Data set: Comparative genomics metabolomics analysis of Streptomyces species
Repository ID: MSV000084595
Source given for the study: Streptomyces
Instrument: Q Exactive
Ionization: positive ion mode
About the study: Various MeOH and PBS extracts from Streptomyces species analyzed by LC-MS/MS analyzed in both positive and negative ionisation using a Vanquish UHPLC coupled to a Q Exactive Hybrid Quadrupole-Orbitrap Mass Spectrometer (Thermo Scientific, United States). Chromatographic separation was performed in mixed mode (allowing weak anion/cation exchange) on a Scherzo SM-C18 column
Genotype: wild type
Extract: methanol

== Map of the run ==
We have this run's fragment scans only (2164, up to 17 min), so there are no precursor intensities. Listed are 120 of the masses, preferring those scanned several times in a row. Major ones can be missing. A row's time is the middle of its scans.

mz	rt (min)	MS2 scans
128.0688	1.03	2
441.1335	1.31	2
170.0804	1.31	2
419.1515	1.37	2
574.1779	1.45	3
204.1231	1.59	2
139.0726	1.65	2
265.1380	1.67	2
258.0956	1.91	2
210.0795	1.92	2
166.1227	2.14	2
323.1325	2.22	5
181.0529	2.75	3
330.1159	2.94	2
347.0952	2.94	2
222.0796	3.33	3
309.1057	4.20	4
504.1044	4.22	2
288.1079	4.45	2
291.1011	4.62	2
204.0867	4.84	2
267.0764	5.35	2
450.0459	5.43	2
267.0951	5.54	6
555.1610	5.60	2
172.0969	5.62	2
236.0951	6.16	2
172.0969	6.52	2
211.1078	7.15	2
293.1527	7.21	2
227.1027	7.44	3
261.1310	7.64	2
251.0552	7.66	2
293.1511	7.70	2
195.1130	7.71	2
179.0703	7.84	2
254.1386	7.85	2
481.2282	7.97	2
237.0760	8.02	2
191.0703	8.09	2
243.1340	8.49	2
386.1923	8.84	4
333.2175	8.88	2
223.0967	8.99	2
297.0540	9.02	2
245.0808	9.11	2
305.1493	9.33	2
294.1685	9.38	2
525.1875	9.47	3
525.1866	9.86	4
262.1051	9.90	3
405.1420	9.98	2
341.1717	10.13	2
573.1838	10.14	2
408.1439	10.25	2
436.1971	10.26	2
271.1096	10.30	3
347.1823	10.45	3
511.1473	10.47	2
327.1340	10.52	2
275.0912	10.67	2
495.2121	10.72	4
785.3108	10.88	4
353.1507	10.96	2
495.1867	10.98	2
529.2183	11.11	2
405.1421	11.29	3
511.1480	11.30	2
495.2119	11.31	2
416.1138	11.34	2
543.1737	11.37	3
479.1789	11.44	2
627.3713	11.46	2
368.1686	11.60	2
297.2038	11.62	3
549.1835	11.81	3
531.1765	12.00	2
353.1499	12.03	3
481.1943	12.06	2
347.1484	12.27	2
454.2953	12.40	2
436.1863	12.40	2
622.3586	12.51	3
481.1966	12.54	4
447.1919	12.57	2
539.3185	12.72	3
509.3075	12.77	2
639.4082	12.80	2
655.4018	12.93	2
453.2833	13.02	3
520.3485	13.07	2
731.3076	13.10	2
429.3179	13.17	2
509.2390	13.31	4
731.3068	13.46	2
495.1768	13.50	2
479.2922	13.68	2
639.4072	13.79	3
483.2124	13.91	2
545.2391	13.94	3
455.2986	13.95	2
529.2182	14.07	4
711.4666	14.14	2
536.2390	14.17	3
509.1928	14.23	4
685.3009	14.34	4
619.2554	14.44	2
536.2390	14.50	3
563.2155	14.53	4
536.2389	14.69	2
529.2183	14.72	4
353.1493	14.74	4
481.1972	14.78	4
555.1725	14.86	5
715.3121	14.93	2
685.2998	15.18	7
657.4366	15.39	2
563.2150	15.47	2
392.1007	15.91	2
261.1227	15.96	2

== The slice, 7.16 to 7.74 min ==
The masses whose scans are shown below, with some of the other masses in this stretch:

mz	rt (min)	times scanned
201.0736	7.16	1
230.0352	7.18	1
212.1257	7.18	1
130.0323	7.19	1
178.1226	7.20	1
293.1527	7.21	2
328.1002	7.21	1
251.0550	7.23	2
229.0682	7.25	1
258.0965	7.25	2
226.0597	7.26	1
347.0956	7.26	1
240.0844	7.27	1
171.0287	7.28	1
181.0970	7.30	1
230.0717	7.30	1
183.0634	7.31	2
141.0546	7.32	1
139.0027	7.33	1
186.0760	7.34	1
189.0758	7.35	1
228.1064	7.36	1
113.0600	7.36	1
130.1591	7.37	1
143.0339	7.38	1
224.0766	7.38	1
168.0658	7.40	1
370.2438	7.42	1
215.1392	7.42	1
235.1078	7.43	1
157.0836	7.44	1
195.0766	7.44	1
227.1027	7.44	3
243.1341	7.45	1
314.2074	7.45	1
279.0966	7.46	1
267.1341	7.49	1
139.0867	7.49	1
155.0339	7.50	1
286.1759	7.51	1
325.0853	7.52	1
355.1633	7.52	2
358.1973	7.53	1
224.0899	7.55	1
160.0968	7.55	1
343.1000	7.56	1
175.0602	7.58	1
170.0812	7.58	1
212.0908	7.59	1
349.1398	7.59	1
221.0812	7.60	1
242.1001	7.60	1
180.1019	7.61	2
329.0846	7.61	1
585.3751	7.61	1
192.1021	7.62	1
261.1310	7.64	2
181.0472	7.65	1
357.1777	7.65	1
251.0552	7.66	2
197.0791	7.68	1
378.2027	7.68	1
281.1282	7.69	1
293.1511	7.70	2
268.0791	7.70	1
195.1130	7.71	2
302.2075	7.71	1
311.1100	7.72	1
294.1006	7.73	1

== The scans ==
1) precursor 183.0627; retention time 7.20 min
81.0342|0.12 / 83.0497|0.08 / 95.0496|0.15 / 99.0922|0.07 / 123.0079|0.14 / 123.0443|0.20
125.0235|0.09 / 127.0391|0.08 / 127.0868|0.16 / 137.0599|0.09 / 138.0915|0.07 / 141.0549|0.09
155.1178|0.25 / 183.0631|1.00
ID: Fragments with one fitting formula: 141.0549 C7H9O3+, 127.0391 C6H7O3+, 125.0235 C6H5O3+, 83.0497 C5H7O+.

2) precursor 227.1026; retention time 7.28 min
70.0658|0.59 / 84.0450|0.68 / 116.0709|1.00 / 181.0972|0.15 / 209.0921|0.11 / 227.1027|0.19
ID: PyroGlu-Pro, C10H14N2O4, [M+H]+, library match (level 2). SMILES O=C1CCC(C(=O)N2CCCC2C(=O)O)N1.
Fragment ions:
- 70.0658 C4H8N+ pyrrolinium (proline/pyrrolidine immonium)
- 84.0450 C4H6NO+ (*C1CCC(=O)N1)
- 116.0709 C5H10NO2+
- 181.0972 C9H13N2O2+ loss of CH2O2
- 209.0921 C10H13N2O3+ loss of H2O
- 227.1027 C10H15N2O4+ (precursor)

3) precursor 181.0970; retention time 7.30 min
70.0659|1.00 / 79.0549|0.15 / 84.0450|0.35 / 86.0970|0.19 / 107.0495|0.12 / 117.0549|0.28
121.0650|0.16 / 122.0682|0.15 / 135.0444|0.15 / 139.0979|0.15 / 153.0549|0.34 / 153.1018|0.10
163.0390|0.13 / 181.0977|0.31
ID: Best ion formula, uncertain: C9H13N2O2+. May be an in-source fragment. Confidence 0.84.
Fragment ions:
- 70.0659 C4H8N+
- 79.0549 C6H7+
- 84.0450 C4H6NO+ loss of C5H7NO
- 107.0495 C7H7O+ loss of C2H6N2O
- 121.0650 C8H9O+ loss of CH4N2O
- 135.0444 C8H7O2+ loss of CH6N2
- 153.1018 C8H13N2O+ loss of CO
- 181.0977 C9H13N2O2+ (precursor)

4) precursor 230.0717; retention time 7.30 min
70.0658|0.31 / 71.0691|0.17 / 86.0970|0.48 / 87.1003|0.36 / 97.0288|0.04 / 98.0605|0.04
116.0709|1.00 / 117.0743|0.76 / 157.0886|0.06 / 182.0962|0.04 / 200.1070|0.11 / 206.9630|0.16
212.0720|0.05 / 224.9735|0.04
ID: Fragments with one fitting formula: 86.0970 C5H12N+.

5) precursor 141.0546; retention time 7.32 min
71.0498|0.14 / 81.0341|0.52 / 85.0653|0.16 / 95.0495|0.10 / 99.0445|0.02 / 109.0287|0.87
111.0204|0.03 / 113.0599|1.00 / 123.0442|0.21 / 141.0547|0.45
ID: Composition C7H9O3+; not identified further. Confidence 1.00.
Fragment ions:
- 71.0498 C4H7O+ loss of C3H2O2
- 81.0341 C5H5O+ loss of C2H4O2
- 85.0653 C5H9O+ loss of C2O2
- 95.0495 C6H7O+ loss of CH2O2
- 109.0287 C6H5O2+ loss of CH4O
- 113.0599 C6H9O2+ loss of CO
- 123.0442 C7H7O2+ loss of H2O
- 141.0547 C7H9O3+ (precursor)

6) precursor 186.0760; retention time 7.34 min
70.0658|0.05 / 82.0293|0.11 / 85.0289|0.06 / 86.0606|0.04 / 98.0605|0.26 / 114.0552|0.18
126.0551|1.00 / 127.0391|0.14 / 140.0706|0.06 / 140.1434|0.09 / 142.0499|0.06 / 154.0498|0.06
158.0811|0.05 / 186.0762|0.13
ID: Composition C8H12NO4+; not identified further. Confidence 1.00.
Chance of each structure for C8H13NO5 [M+H-H2O]+:
- 2-(2-oxopropylamino)pentanedioic acid, CC(=O)CNC(CCC(=O)O)C(=O)O, p=0.43
- not listed, p=0.57
Fragment ions:
- 70.0658 C4H8N+
- 82.0293 C4H4NO+
- 85.0289 C4H5O2+
- 98.0605 C5H8NO+ loss of C3H4O3
- 114.0552 C5H8NO2+ loss of C3H4O2
- 126.0551 C6H8NO2+ loss of C2H4O2
- 127.0391 C6H7O3+ loss of C2H5NO
- 140.0706 C7H10NO2+ loss of CH2O2
- 142.0499 C6H8NO3+ loss of C2H4O
- 154.0498 C7H8NO3+ loss of CH4O
- 158.0811 C7H12NO3+ loss of CO
- 186.0762 C8H12NO4+ (precursor)

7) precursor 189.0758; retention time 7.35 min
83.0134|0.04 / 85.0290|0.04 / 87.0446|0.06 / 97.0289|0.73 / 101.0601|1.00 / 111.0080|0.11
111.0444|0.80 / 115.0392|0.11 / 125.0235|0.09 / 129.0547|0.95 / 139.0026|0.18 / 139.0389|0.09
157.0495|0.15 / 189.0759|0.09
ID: Composition C8H13O5+; not identified further. Confidence 1.00.
Fragment ions:
- 83.0134 C4H3O2+
- 85.0290 C4H5O2+
- 87.0446 C4H7O2+
- 97.0289 C5H5O2+ loss of C3H8O3
- 101.0601 C5H9O2+ loss of C3H4O3
- 111.0080 C5H3O3+
- 111.0444 C6H7O2+ loss of C2H6O3
- 115.0392 C5H7O3+ loss of C3H6O2
- 125.0235 C6H5O3+
- 129.0547 C6H9O3+ loss of C2H4O2
- 139.0389 C7H7O3+
- 157.0495 C7H9O4+ loss of CH4O
- 189.0759 C8H13O5+ (precursor)

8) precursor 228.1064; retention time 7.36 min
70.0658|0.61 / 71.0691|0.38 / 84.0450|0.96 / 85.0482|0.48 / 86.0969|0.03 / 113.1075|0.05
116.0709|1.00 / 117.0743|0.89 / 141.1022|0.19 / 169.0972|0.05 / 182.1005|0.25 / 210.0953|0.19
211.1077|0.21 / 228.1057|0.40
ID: [M+H]+ of C10H14N2O4; a weak lead is PyroGlu-Pro, O=C1CCC(C(=O)N2CCCC2C(=O)O)N1 or something close to it. Confidence 0.54. Likely class: Carboxylic acids and derivatives. What was isolated is the M+1 isotope of that ion.

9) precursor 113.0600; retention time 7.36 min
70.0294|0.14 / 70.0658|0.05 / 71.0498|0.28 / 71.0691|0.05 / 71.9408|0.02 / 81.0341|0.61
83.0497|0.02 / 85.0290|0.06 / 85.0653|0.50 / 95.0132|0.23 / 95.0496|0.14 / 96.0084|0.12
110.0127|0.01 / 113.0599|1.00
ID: Likely formula C6H8O2 ([M+H]+, ion C6H9O2+). Confidence 0.86.
Fragment ions:
- 71.0498 C4H7O+ loss of C2H2O
- 81.0341 C5H5O+ loss of CH4O
- 85.0290 C4H5O2+ loss of C2H4
- 85.0653 C5H9O+ loss of CO
- 95.0496 C6H7O+ loss of H2O
- 113.0599 C6H9O2+ (precursor)

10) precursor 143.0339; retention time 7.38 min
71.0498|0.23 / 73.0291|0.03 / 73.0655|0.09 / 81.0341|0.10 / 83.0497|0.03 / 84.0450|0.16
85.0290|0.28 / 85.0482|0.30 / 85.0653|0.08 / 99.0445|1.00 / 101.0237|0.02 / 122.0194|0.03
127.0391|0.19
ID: Composition C6H7O4+; not identified further. Confidence 0.99.
Fragment ions:
- 71.0498 C4H7O+ loss of C2O3
- 81.0341 C5H5O+ loss of CH2O3
- 85.0290 C4H5O2+ loss of C2H2O2
- 99.0445 C5H7O2+ loss of CO2

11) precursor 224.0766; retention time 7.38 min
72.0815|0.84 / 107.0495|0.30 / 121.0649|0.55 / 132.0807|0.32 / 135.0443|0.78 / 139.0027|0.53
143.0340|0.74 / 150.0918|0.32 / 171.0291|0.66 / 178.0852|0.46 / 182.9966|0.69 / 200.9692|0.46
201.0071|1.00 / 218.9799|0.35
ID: Composition C7H14NO7+; not identified further. This scan alone may not settle the call.

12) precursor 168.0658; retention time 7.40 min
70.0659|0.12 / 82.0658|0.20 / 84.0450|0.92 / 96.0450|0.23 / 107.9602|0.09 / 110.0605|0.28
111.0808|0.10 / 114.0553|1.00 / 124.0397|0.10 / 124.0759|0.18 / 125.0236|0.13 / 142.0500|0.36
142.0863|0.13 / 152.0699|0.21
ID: Best ion formula, uncertain: C8H10NO3+. Confidence 0.77.
Fragment ions:
- 70.0659 C4H8N+ loss of C4H2O3
- 82.0658 C5H8N+ loss of C3H2O3
- 84.0450 C4H6NO+ loss of C4H4O2
- 96.0450 C5H6NO+ loss of C3H4O2
- 110.0605 C6H8NO+ loss of C2H2O2
- 114.0553 C5H8NO2+ loss of C3H2O
- 124.0397 C6H6NO2+ loss of C2H4O
- 124.0759 C7H10NO+ loss of CO2
- 125.0236 C6H5O3+ loss of C2H5N
- 142.0500 C6H8NO3+ loss of C2H2

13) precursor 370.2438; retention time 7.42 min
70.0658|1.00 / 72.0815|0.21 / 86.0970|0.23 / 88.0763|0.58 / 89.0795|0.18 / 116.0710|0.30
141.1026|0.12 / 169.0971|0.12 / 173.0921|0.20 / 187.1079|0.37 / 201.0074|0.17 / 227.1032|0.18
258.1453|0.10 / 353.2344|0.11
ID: Fragments with one fitting formula: 173.0921 C7H13N2O3+, 141.1026 C7H13N2O+, 116.0710 C5H10NO2+, 88.0763 C4H10NO+, 86.0970 C5H12N+.

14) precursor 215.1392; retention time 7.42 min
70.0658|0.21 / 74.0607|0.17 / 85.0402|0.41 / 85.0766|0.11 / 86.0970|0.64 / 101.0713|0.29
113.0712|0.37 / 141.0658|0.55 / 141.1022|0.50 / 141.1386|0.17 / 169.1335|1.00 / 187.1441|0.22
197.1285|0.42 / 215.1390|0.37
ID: Composition C10H19N2O3+; not identified further. Confidence 1.00.
Fragment ions:
- 70.0658 C4H8N+
- 74.0607 C3H8NO+
- 85.0402 C3H5N2O+
- 85.0766 C4H9N2+
- 86.0970 C5H12N+
- 101.0713 C4H9N2O+
- 113.0712 C5H9N2O+
- 141.0658 C6H9N2O2+ loss of C4H10O
- 141.1022 C7H13N2O+ loss of C3H6O2
- 141.1386 C8H17N2+ loss of C2H2O3
- 169.1335 C9H17N2O+ loss of CH2O2
- 187.1441 C9H19N2O2+ loss of CO
- 197.1285 C10H17N2O2+ loss of H2O
- 215.1390 C10H19N2O3+ (precursor)

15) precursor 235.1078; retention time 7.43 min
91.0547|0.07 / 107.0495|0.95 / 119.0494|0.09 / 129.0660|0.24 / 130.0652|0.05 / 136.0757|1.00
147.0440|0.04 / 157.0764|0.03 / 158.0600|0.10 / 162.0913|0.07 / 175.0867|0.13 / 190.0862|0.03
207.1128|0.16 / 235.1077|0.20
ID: [M+H]+ of C12H14N2O3; a weak lead is cyclo(L-Tyr-Ala), CC1NC(=O)C(Cc2ccc(O)cc2)NC1=O or something close to it. Confidence 0.68. Likely class: Carboxylic acids and derivatives.
Fragment ions:
- 91.0547 C7H7+
- 107.0495 C7H7O+
- 119.0494 C8H7O+
- 129.0660 C5H9N2O2+
- 130.0652 C9H8N+
- 136.0757 C8H10NO+ loss of C4H5NO2
- 158.0600 C10H8NO+ loss of C2H7NO2
- 162.0913 C10H12NO+ loss of C2H3NO2
- 175.0867 C10H11N2O+ loss of C2H4O2
- 207.1128 C11H15N2O2+ loss of CO
- 235.1077 C12H15N2O3+ (precursor)

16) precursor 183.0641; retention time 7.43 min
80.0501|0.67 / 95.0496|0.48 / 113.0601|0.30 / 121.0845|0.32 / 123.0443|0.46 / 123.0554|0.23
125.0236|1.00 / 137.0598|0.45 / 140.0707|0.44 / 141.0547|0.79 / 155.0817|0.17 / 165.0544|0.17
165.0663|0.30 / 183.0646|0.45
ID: Losses from the precursor: H2O to 165.0544, C2H2O to 141.0547, CH2O2 to 137.0598, C2H4O2 to 123.0443. Fragments with one fitting formula: 141.0547 C7H9O3+, 125.0236 C6H5O3+, 123.0554 C6H7N2O+, 123.0443 C7H7O2+, 113.0601 C6H9O2+, 95.0496 C6H7O+, 80.0501 C5H6N+.

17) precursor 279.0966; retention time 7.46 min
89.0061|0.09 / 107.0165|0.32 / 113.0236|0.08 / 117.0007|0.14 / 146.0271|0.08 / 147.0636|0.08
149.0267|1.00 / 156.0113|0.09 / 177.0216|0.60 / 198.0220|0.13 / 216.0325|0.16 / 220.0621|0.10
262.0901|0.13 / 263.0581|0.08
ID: Probably not a sample metabolite as such: calcium adduct ion, CaC13H21NOS+. Confidence 0.51.

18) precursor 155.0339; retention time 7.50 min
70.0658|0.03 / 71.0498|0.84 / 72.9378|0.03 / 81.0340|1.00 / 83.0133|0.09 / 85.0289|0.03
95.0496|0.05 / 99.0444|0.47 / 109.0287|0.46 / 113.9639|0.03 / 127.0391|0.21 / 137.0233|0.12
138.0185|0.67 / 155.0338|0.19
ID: Likely patulin, O=C1C=C2C(=CCOC2O)O1 or a close isomer (C7H6O4, [M+H]+). Confidence 0.75.
Chance of each structure for C7H6O4 [M+H]+:
- patulin, O=C1C=C2C(=CCOC2O)O1, p=0.50
- neopatulin, O=C1C=C2COC(O)C=C2O1, p=0.06
- not listed, p=0.44
Fragment ions:
- 71.0498 C4H7O+ loss of C3O3
- 81.0340 C5H5O+ loss of C2H2O3
- 83.0133 C4H3O2+ loss of C3H4O2
- 99.0444 C5H7O2+ loss of C2O2
- 109.0287 C6H5O2+ loss of CH2O2
- 127.0391 C6H7O3+ loss of CO
- 137.0233 C7H5O3+ loss of H2O
- 155.0338 C7H7O4+ (precursor)

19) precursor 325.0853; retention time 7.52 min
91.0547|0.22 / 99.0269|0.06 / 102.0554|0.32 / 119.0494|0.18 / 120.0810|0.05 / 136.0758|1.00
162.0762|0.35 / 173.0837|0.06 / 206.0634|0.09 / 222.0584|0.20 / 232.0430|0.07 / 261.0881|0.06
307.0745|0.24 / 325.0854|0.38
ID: Likely formula C14H16N2O5S ([M+H]+, ion C14H17N2O5S+). Confidence 0.84.
Fragment ions:
- 91.0547 C7H7+
- 99.0269 C5H7S+
- 102.0554 C4H8NO2+
- 119.0494 C8H7O+
- 120.0810 C8H10N+
- 136.0758 C8H10NO+
- 162.0762 C6H12NO4+
- 206.0634 C11H12NOS+
- 222.0584 C11H12NO2S+
- 232.0430 C12H10NO2S+ loss of C2H7NO3
- 261.0881 C13H13N2O4+ loss of CH4OS
- 307.0745 C14H15N2O4S+ loss of H2O
- 325.0854 C14H17N2O5S+ (precursor)

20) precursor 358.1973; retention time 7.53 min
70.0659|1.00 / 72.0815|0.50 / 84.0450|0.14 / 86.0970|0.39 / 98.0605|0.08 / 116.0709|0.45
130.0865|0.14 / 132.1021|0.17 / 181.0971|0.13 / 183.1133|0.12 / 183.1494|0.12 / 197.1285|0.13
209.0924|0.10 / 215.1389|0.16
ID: Likely formula C16H27N3O6 ([M+H]+, ion C16H28N3O6+). Confidence 0.93. Likely class: Carboxylic acids and derivatives. This scan alone may not settle the call.
Fragment ions:
- 70.0659 C4H8N+
- 72.0815 C4H10N+
- 84.0450 C4H6NO+
- 86.0970 C5H12N+
- 98.0605 C5H8NO+
- 116.0709 C5H10NO2+
- 130.0865 C6H12NO2+
- 132.1021 C6H14NO2+
- 181.0971 C9H13N2O2+
- 183.1133 C9H15N2O2+
- 183.1494 C10H19N2O+
- 197.1285 C10H17N2O2+
- 209.0924 C10H13N2O3+
- 215.1389 C10H19N2O3+

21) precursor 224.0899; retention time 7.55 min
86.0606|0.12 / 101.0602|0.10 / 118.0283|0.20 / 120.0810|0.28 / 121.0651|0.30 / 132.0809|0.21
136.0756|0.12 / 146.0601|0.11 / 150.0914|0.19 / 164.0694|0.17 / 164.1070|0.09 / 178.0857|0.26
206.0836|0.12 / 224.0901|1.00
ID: Losses from the precursor: CH2O2 to 178.0857, C2H4O2 to 164.0694. Fragments with one fitting formula: 164.1070 C10H14NO+, 150.0914 C9H12NO+, 146.0601 C9H8NO+, 136.0756 C8H10NO+, 132.0809 C9H10N+, 101.0602 C5H9O2+, 86.0606 C4H8NO+. Commonly read as 136.0756 (tyrosine immonium), though other structures fit.

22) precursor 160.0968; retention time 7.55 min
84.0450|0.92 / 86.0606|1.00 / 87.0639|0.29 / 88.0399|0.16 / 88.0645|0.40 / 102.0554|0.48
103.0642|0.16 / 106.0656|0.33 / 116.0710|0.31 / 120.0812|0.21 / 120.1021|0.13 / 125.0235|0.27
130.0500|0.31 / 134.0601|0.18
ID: Likely formula C7H13NO3 ([M+H]+, ion C7H14NO3+). Confidence 0.83.
Fragment ions:
- 84.0450 C4H6NO+ loss of C3H8O2
- 86.0606 C4H8NO+ loss of C3H6O2
- 88.0399 C3H6NO2+ loss of C4H8O
- 102.0554 C4H8NO2+ loss of C3H6O
- 106.0656 C7H8N+ loss of 3 H2O
- 116.0710 C5H10NO2+ loss of C2H4O
- 130.0500 C5H8NO3+ loss of C2H6

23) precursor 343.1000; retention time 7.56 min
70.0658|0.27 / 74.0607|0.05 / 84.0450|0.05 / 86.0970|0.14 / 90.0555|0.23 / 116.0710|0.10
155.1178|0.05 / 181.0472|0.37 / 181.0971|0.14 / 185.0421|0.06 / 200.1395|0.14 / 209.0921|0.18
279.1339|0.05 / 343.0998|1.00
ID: Losses from the precursor: C6H10O5 to 181.0472. Fragments with one fitting formula: 116.0710 C5H10NO2+, 90.0555 C3H8NO2+, 86.0970 C5H12N+, 84.0450 C4H6NO+, 74.0607 C3H8NO+. Commonly read as 86.0970 (leucine or isoleucine immonium), though other structures fit.

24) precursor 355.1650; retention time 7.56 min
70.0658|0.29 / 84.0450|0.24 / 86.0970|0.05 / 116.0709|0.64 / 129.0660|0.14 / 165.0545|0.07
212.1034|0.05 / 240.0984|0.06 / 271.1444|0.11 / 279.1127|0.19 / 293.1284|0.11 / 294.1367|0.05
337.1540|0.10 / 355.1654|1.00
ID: Likely formula C20H22N2O4 ([M+H]+, ion C20H23N2O4+). This scan alone may not settle the call. Confidence 0.83.
Fragment ions:
- 70.0658 C4H8N+
- 84.0450 C4H6NO+
- 86.0970 C5H12N+
- 116.0709 C5H10NO2+
- 129.0660 C5H9N2O2+
- 165.0545 C9H9O3+
- 271.1444 C16H19N2O2+ loss of C4H4O2
- 279.1127 C17H15N2O2+ loss of C3H8O2
- 293.1284 C18H17N2O2+ loss of C2H6O2
- 355.1654 C20H23N2O4+ (precursor)

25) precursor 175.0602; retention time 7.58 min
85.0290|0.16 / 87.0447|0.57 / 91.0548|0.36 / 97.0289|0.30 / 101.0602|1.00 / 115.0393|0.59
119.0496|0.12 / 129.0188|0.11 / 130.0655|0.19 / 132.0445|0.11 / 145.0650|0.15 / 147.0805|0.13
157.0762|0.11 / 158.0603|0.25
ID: Composition C7H11O5+; not identified further. Confidence 1.00.
Fragment ions:
- 85.0290 C4H5O2+ loss of C3H6O3
- 87.0447 C4H7O2+ loss of C3H4O3
- 97.0289 C5H5O2+ loss of C2H6O3
- 101.0602 C5H9O2+ loss of C2H2O3
- 115.0393 C5H7O3+ loss of C2H4O2
- 129.0188 C5H5O4+ loss of C2H6O

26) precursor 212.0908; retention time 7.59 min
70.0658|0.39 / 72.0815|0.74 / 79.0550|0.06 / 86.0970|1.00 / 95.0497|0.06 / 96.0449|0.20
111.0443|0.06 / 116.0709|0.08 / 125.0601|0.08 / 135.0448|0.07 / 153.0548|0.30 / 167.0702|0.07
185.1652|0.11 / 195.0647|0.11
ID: Losses from the precursor: NH3 to 195.0647. Fragments with one fitting formula: 153.0548 C8H9O3+, 125.0601 C7H9O2+, 116.0709 C5H10NO2+, 111.0443 C6H7O2+, 96.0449 C5H6NO+, 95.0497 C6H7O+, 86.0970 C5H12N+. Commonly read as 86.0970 (leucine or isoleucine immonium), though other structures fit.

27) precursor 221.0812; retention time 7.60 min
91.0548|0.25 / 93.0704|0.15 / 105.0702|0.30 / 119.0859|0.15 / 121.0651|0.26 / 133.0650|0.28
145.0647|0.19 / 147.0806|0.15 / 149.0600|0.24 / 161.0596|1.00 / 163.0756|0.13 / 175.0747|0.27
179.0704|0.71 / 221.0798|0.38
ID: Composition C12H13O4+; not identified further. Confidence 0.98.
Fragment ions:
- 91.0548 C7H7+
- 93.0704 C7H9+
- 105.0702 C8H9+
- 119.0859 C9H11+
- 121.0651 C8H9O+
- 133.0650 C9H9O+ loss of C3H4O3
- 145.0647 C10H9O+ loss of C2H4O3
- 147.0806 C10H11O+ loss of C2H2O3
- 149.0600 C9H9O2+ loss of C3H4O2
- 161.0596 C10H9O2+ loss of C2H4O2
- 163.0756 C10H11O2+ loss of C2H2O2
- 179.0704 C10H11O3+ loss of C2H2O
- 221.0798 C12H13O4+ (precursor)

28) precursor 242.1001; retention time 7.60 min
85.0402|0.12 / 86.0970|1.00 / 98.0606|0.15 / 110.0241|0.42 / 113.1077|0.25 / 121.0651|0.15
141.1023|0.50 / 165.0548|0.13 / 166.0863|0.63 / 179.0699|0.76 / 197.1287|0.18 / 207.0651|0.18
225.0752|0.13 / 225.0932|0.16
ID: [M+Na]+ of C9H17NO5, probably pantothenic acid, CC(C)(CO)C(O)C(=O)NCCC(=O)O. This ion alone may not settle the call. Confidence 0.80.
Fragment ions:
- 86.0970 C5H12N+
- 98.0606 C5H8NO+
- 110.0241 C5H4NO2+
- 121.0651 C8H9O+
- 165.0548 C9H9O3+
- 166.0863 C9H12NO2+

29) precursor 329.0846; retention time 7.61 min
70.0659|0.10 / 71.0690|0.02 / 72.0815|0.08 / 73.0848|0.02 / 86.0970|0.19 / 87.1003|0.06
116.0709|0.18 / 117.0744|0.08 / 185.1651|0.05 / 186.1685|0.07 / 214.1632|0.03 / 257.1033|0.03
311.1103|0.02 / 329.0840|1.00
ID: Fragments with one fitting formula: 116.0709 C5H10NO2+, 86.0970 C5H12N+. Commonly read as 86.0970 (leucine or isoleucine immonium), though other structures fit.

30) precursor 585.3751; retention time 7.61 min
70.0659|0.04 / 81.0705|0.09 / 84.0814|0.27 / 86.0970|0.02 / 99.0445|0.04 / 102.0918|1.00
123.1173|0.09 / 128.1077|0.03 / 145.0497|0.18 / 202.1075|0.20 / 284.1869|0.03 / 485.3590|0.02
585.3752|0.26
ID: Best ion formula, uncertain: C30H53N2O9+. Confidence 0.69.
Chance of each structure for C30H52N2O9 [M+H]+:
- CC1(C)CC(OC(=O)CCC(=O)OC2CC(C)(C)N(CCOC(=O)CCC(=O)O)C(C)(C)C2)CC(C)(C)N1CCO (in silico), p=0.10
- not listed, p=0.90
Fragment ions:
- 70.0659 C4H8N+
- 81.0705 C6H9+
- 84.0814 C5H10N+
- 102.0918 C5H12NO+
- 123.1173 C9H15+
- 145.0497 C6H9O4+
- 202.1075 C9H16NO4+
- 585.3752 C30H53N2O9+ (precursor)

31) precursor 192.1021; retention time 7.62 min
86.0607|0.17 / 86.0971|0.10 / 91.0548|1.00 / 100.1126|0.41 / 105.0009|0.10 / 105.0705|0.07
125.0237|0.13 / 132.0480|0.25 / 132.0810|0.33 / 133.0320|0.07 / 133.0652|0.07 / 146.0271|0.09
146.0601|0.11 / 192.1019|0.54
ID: Composition C11H14NO2+; not identified further. Confidence 0.98.
Fragment ions:
- 86.0607 C4H8NO+
- 91.0548 C7H7+
- 105.0705 C8H9+ loss of C3H5NO2
- 132.0810 C9H10N+ loss of C2H4O2
- 133.0652 C9H9O+ loss of C2H5NO
- 146.0601 C9H8NO+ loss of C2H6O
- 192.1019 C11H14NO2+ (precursor)

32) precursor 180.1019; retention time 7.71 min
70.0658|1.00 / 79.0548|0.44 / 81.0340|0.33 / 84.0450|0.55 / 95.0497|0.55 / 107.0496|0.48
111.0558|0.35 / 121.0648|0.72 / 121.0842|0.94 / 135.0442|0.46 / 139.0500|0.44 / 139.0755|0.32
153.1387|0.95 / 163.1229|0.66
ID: Composition C10H14NO2+; not identified further. Confidence 0.99.
Fragment ions:
- 70.0658 C4H8N+
- 79.0548 C6H7+
- 81.0340 C5H5O+ loss of C5H9NO
- 84.0450 C4H6NO+ loss of C6H8O
- 95.0497 C6H7O+ loss of C4H7NO
- 107.0496 C7H7O+ loss of C3H7NO
- 121.0648 C8H9O+ loss of C2H5NO
- 135.0442 C8H7O2+ loss of C2H7N
- 139.0755 C8H11O2+ loss of C2H3N

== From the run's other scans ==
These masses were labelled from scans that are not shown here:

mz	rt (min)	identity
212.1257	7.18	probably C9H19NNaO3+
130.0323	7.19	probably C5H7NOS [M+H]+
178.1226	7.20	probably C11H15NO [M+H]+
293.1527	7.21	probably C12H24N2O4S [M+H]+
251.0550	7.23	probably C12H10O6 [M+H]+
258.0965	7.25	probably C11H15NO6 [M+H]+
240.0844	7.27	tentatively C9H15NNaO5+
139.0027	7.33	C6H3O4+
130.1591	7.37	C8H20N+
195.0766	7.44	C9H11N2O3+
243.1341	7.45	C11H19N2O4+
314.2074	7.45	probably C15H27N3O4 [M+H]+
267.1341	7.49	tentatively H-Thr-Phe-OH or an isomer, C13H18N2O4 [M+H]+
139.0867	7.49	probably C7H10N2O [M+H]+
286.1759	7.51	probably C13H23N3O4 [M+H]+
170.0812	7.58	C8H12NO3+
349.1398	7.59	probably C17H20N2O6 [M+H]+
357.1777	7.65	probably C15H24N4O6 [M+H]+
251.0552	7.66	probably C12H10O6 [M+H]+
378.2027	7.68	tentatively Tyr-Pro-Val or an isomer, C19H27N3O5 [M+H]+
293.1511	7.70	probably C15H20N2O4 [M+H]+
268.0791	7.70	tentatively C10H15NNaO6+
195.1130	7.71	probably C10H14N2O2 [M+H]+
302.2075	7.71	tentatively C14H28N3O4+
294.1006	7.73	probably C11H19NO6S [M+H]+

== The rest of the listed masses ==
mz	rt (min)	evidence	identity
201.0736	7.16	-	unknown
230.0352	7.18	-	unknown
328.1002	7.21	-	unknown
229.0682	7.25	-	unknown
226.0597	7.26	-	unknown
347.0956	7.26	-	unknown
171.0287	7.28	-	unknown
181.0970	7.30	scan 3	tentatively C9H13N2O2+
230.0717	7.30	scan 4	unknown
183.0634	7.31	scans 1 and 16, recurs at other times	unknown (perhaps background, or a peak's tail)
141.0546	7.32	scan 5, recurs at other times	C7H9O3+ (perhaps background, or a peak's tail)
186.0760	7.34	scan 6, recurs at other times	C8H12NO4+ (perhaps background, or a peak's tail)
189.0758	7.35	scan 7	C8H13O5+
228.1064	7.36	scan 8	perhaps an isotope peak of C10H15N2O4+
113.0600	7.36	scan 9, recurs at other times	probably C6H8O2 [M+H]+ (perhaps background, or a peak's tail)
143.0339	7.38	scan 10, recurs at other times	C6H7O4+ (perhaps background, or a peak's tail)
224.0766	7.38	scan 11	probably C7H14NO7+
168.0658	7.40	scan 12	tentatively C8H10NO3+
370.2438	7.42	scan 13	unknown
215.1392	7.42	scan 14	C10H19N2O3+
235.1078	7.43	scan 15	tentatively cyclo(L-Tyr-Ala) or an isomer, C12H14N2O3 [M+H]+
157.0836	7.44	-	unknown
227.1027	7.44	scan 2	putatively PyroGlu-Pro, C10H14N2O4 [M+H]+
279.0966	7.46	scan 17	probably a calcium adduct ion
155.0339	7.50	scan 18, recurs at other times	likely patulin or an isomer, C7H6O4 [M+H]+ (perhaps background, or a peak's tail)
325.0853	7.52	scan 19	probably C14H16N2O5S [M+H]+
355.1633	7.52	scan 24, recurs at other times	probably C20H22N2O4 [M+H]+ (perhaps background, or a peak's tail)
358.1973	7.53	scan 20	probably C16H27N3O6 [M+H]+
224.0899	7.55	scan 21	unknown
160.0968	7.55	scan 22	probably C7H13NO3 [M+H]+
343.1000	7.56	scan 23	unknown
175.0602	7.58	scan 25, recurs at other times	C7H11O5+ (perhaps background, or a peak's tail)
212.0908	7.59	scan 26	unknown
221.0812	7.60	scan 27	C12H13O4+
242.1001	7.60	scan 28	likely pantothenic acid, C9H17NO5 [M+Na]+
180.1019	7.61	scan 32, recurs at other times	C10H14NO2+ (perhaps background, or a peak's tail)
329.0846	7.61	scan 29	unknown
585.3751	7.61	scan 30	tentatively C30H53N2O9+
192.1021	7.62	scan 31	C11H14NO2+
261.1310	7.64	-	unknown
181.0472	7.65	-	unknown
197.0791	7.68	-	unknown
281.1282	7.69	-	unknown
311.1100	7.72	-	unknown